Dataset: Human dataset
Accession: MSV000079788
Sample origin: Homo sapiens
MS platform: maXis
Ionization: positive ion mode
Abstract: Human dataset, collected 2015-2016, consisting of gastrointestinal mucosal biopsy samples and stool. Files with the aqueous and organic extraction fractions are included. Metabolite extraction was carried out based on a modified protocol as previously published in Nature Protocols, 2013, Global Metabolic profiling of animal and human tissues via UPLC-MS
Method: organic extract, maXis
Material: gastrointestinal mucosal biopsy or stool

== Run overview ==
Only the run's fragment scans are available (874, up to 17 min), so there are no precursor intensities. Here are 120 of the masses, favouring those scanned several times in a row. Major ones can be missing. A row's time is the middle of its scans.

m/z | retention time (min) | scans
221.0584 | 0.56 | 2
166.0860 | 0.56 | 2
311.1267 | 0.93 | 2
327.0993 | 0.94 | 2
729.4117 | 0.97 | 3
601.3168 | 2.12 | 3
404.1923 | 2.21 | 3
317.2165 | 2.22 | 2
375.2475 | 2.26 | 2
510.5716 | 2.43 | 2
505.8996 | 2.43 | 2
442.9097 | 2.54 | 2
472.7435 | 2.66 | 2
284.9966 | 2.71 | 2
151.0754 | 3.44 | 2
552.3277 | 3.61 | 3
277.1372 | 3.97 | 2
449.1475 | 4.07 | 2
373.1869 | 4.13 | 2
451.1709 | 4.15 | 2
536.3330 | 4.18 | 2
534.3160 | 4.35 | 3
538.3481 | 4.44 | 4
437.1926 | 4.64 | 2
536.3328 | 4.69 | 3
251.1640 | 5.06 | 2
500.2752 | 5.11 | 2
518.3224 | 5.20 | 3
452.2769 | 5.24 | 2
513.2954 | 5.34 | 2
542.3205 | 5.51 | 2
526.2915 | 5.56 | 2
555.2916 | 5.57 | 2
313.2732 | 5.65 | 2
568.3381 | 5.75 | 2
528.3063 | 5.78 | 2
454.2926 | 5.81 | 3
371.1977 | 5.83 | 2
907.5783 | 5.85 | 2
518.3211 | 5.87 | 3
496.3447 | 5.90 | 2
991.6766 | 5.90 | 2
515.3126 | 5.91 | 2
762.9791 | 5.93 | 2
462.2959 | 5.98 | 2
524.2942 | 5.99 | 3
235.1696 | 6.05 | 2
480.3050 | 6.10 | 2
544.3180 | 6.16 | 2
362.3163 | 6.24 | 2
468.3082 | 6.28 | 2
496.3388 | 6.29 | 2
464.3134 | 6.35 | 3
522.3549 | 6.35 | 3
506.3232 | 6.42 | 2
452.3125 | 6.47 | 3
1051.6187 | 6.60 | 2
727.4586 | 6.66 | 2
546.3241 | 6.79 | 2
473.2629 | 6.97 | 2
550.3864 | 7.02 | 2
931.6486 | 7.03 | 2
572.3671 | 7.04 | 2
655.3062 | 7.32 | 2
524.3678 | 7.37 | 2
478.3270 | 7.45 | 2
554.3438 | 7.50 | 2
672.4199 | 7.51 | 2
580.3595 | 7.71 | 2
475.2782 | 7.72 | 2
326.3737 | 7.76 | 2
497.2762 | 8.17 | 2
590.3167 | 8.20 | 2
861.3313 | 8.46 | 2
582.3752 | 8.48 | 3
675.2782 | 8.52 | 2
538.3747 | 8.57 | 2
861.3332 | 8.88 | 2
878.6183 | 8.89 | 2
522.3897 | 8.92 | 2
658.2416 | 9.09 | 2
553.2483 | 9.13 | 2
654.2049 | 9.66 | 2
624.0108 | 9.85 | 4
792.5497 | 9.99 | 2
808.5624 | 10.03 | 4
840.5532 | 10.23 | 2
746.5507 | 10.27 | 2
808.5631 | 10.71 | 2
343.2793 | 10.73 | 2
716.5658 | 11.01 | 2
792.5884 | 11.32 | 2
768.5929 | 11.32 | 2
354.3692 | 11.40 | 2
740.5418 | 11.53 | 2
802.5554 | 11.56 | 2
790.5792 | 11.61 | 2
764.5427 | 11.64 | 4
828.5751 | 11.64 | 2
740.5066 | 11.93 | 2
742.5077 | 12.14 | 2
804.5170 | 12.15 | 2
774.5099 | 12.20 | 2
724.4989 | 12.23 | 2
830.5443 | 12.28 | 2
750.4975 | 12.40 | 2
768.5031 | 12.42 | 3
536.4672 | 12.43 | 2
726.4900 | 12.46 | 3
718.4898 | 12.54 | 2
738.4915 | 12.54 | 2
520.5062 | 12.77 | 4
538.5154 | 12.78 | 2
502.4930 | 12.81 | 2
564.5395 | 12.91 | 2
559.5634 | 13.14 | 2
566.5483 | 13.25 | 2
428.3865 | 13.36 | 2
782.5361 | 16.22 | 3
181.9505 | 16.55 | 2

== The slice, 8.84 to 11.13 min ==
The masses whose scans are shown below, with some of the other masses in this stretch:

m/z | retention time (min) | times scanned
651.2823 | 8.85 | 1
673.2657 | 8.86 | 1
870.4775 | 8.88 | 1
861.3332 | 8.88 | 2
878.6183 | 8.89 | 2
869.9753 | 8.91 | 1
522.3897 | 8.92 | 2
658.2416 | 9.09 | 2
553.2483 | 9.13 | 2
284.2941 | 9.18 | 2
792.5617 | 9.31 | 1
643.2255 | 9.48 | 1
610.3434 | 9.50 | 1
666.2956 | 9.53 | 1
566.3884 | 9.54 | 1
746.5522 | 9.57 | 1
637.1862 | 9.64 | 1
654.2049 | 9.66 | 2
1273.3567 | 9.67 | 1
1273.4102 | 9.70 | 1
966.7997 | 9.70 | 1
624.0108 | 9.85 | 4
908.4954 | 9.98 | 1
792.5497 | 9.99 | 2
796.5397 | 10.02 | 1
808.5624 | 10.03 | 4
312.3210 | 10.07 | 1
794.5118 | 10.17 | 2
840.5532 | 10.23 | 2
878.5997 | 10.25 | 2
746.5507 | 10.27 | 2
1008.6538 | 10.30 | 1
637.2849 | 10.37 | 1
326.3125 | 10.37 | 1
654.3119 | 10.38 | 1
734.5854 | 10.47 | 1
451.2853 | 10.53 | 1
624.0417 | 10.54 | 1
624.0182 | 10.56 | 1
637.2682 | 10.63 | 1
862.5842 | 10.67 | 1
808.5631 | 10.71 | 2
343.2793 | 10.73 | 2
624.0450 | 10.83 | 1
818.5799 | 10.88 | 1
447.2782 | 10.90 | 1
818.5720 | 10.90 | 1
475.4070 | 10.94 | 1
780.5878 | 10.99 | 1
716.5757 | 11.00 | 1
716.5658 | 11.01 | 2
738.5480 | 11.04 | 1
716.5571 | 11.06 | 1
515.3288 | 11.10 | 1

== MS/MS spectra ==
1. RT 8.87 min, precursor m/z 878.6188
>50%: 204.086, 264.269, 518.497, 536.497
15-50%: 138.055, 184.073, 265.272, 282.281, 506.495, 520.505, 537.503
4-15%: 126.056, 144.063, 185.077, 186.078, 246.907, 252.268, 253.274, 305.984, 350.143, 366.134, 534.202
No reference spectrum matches. Formula: undetermined. Low-mass fragments fit 126.056 C6H8NO2+.

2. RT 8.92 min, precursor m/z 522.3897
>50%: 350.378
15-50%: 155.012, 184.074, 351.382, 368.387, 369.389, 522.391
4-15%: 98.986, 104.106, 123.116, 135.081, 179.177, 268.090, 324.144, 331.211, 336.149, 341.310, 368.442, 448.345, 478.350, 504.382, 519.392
Tentatively the lipid LPE O-22:1 (C27H56NO6P, [M+H]+). Confidence 0.56.

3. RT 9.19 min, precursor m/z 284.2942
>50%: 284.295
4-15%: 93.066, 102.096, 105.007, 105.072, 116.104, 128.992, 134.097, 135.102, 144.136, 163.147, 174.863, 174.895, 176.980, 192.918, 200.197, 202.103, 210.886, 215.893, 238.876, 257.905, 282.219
Ion formula probably C18H38NO+. A better scan would help confirm this. Some main peaks are unassigned, so the spectrum may be mixed.

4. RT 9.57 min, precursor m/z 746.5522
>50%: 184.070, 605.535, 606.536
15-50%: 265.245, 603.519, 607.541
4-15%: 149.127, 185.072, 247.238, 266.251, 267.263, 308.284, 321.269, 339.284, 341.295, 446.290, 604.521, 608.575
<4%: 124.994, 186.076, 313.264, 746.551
Ion formula probably C44H77NO6P+. A better scan would help confirm this.

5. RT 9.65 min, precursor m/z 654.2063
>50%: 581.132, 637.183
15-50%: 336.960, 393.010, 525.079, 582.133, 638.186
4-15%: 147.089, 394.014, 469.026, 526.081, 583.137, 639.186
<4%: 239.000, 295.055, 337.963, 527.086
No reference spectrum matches. Ranked ion formulas (unconfirmed): C32H36N3O10S+ 0.12. Precursor loses NH3 to 637.183.

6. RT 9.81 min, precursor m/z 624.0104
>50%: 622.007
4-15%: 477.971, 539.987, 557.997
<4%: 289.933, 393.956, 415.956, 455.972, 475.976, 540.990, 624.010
Reads as inorganic or metal-containing ion. Confidence 0.80.

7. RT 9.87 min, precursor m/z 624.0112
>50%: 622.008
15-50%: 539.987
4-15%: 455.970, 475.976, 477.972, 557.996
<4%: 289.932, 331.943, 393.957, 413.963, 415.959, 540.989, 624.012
Reads as inorganic or metal-containing ion. Confidence 0.80.

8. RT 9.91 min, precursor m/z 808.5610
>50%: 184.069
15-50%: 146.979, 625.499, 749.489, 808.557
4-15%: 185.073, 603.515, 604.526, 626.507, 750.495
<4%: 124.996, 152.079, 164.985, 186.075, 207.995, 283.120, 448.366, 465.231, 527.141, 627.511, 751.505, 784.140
Ion formula probably C42H83NO11P+. A better scan would help confirm this. Confidence 0.72.
Candidates for C42H82NO11P [M+H]+, with the chance of each: 0.25 CCCCCCCCCCCCCCCC(=O)OCC(COP(=O)([O-])OCC[N+](C)(C)C)OC(=O)CCCCCCCC1OOC(CCCCCCCC)O1; 0.75 not listed

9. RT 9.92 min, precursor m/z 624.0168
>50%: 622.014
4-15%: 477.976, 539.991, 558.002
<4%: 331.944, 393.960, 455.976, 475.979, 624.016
Reads as inorganic or metal-containing ion. Confidence 0.80.

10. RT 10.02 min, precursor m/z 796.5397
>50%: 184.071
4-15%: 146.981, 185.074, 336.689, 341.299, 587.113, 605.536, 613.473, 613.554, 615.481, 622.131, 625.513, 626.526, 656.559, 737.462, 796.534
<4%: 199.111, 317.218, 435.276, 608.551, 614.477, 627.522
Tentatively the lipid PC 36:5;O (C44H78NO9P, [M+H]+). A better scan would help confirm this. Confidence 0.59.

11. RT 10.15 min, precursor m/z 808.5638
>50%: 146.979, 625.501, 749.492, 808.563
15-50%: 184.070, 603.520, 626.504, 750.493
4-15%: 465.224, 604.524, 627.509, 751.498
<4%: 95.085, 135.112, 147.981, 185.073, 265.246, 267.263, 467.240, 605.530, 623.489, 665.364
Ion formula probably C42H83NO11P+. A better scan would help confirm this. Confidence 0.70.
Candidates for C42H82NO11P [M+H]+, with the chance of each: 0.28 CCCCCCCCCCCCCCCC(=O)OCC(COP(=O)([O-])OCC[N+](C)(C)C)OC(=O)CCCCCCCC1OOC(CCCCCCCC)O1; 0.72 not listed

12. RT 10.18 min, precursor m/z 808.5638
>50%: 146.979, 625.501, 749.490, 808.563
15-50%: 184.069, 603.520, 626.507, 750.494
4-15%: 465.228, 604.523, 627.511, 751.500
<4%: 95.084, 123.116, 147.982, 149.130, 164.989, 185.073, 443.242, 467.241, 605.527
Ion formula probably C42H83NO11P+. A better scan would help confirm this. Confidence 0.68.
Candidates for C42H82NO11P [M+H]+, with the chance of each: 0.28 CCCCCCCCCCCCCCCC(=O)OCC(COP(=O)([O-])OCC[N+](C)(C)C)OC(=O)CCCCCCCC1OOC(CCCCCCCC)O1; 0.72 not listed

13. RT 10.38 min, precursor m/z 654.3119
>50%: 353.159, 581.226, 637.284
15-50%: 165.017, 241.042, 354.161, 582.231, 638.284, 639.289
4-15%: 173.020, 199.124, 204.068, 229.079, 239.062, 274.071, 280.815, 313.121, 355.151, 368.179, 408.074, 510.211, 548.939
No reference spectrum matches. Ranked ion formulas (unconfirmed): C38H44N3O7+ 0.22. Precursor loses NH3 to 637.284.

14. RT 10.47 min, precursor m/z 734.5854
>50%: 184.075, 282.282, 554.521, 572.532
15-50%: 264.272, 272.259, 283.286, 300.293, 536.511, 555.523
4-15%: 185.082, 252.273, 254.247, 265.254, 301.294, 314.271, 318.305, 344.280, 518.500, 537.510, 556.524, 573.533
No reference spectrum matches. Formula: undetermined. Precursor loses C6H10O5 to 572.532, C6H12O6 to 554.521.

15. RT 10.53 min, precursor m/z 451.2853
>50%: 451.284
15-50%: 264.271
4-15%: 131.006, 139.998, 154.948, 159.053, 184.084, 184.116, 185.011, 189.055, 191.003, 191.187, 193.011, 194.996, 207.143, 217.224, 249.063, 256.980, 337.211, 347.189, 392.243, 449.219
Ion formula probably C22H44O7P+. A better scan would help confirm this.

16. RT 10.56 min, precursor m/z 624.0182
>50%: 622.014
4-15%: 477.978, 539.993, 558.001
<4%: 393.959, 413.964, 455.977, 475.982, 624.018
Reads as inorganic or metal-containing ion. Confidence 0.80.

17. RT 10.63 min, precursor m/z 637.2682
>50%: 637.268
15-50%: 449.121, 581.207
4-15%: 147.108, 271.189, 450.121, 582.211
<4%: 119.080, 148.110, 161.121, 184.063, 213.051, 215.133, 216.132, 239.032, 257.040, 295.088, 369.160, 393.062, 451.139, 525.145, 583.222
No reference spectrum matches. Formula: undetermined. Precursor loses C4H8 to 581.207. Low-mass fragments fit 119.080 C4H11N2O2+.

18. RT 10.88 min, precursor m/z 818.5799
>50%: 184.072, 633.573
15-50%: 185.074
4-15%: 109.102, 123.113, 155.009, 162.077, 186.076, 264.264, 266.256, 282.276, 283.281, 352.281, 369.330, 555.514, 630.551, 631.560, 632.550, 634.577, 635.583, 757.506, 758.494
Likely formula C44H84NO10P ([M+H]+, ion C44H85NO10P+). A better scan would help confirm this. Confidence 0.72.

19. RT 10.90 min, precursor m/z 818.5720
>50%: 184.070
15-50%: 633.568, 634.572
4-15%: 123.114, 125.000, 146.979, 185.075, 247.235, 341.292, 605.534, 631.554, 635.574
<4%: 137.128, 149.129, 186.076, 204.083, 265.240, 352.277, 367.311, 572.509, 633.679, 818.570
Ion formula probably C45H82NNaO8P+. This ion alone may not settle the call. Confidence 0.75.

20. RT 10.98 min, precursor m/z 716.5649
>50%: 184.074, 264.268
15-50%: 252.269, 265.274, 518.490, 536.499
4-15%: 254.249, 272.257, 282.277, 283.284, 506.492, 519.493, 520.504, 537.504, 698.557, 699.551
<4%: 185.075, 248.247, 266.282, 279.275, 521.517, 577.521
[M+H]+ of C40H77NO9. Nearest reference: HexCer 34:1;O3; the fit is partial. Sum composition; the individual chains are not resolved.

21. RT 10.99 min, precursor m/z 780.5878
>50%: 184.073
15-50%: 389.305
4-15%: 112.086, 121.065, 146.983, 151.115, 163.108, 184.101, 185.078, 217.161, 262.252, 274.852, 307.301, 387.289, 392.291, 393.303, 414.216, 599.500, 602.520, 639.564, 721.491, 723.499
Ion formula probably C45H83NO7P+. Confidence 0.76. Likely class: Glycerophospholipids.

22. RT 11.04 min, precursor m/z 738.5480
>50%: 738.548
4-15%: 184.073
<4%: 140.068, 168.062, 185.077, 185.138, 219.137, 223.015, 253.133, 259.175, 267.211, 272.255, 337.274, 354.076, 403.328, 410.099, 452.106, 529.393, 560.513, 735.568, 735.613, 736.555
Elutes with scan 20, and together they fit one molecule, C40H77NO9, as [M+H]+ there and [M+Na]+ here. Going by this scan only: Tentatively the lipid PC O-34:5 (C42H76NO7P, [M+H]+). A better scan would help confirm this. Confidence 0.61.

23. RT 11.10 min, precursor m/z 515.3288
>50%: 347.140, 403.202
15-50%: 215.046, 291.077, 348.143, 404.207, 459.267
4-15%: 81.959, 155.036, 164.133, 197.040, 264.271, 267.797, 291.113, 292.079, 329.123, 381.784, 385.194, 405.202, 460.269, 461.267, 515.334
Assigned ions: 459.267 C27H40O4P+, 403.202 C23H32O4P+, 385.194 C23H30O3P+, 347.140 C19H24O4P+, 291.113 C16H20O3P+, 291.077 C15H16O4P+. Likely formula C31H47O4P ([M+H]+, ion C31H48O4P+). Confidence 0.85.
Candidates for C31H47O4P [M+H]+, with the chance of each: 0.06 CC(=O)CP(=O)(Oc1ccc(C(C)(C)C)cc1C(C)(C)C)Oc1ccc(C(C)(C)C)cc1C(C)(C)C (in silico); 0.06 CC(C)(C)c1cc2c(c(C(C)(C)C)c1)OP(=O)(O)Oc1c(cc(C(C)(C)C)cc1C(C)(C)C)CCC2; 0.88 not listed

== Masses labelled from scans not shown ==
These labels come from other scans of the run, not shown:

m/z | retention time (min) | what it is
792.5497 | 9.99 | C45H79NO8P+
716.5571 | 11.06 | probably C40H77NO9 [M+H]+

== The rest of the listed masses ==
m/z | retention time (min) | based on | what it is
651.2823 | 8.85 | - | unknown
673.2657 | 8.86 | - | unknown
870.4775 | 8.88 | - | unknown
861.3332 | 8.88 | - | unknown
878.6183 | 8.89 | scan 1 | unknown
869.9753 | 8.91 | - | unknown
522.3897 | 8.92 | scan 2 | tentatively LPE O-22:1, C27H56NO6P [M+H]+
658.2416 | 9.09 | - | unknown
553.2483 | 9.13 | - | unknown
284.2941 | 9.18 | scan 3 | tentatively C18H38NO+ (the spectrum may be mixed)
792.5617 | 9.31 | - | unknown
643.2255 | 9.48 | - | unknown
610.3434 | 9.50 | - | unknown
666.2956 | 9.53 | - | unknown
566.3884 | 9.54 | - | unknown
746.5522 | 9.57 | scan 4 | tentatively C44H77NO6P+
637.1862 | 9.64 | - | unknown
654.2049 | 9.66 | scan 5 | unknown
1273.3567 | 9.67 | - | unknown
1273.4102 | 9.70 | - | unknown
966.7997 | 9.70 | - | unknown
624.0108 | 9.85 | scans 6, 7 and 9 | probably an inorganic or metal-containing ion
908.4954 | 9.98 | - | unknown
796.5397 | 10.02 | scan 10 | tentatively PC 36:5;O, C44H78NO9P [M+H]+
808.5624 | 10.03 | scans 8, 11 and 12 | tentatively C42H83NO11P+
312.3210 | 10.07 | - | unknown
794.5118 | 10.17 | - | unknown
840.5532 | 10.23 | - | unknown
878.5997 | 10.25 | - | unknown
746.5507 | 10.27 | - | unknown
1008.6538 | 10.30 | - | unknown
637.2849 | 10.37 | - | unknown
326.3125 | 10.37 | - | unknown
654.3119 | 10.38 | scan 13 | unknown
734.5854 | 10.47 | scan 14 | unknown
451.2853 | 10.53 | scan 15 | tentatively C22H44O7P+
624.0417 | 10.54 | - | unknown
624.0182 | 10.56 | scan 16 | probably an inorganic or metal-containing ion
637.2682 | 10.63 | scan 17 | unknown
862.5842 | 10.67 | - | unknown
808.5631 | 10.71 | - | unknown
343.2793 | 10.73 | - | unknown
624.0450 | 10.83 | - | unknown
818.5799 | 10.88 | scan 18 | probably C44H84NO10P [M+H]+
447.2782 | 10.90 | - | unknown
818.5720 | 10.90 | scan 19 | tentatively C45H82NNaO8P+
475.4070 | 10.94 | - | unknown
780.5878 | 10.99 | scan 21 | tentatively C45H83NO7P+
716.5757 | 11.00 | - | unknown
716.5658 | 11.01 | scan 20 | tentatively HexCer 34:1;O3 or an isomer, C40H77NO9 [M+H]+
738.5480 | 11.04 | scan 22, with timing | tentatively PC O-34:5, C42H76NO7P [M+H]+, though it may just be [M+Na]+ of the molecule that gives 716.5658 (tentatively HexCer 34:1;O3 or an isomer)
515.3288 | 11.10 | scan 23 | probably C31H47O4P [M+H]+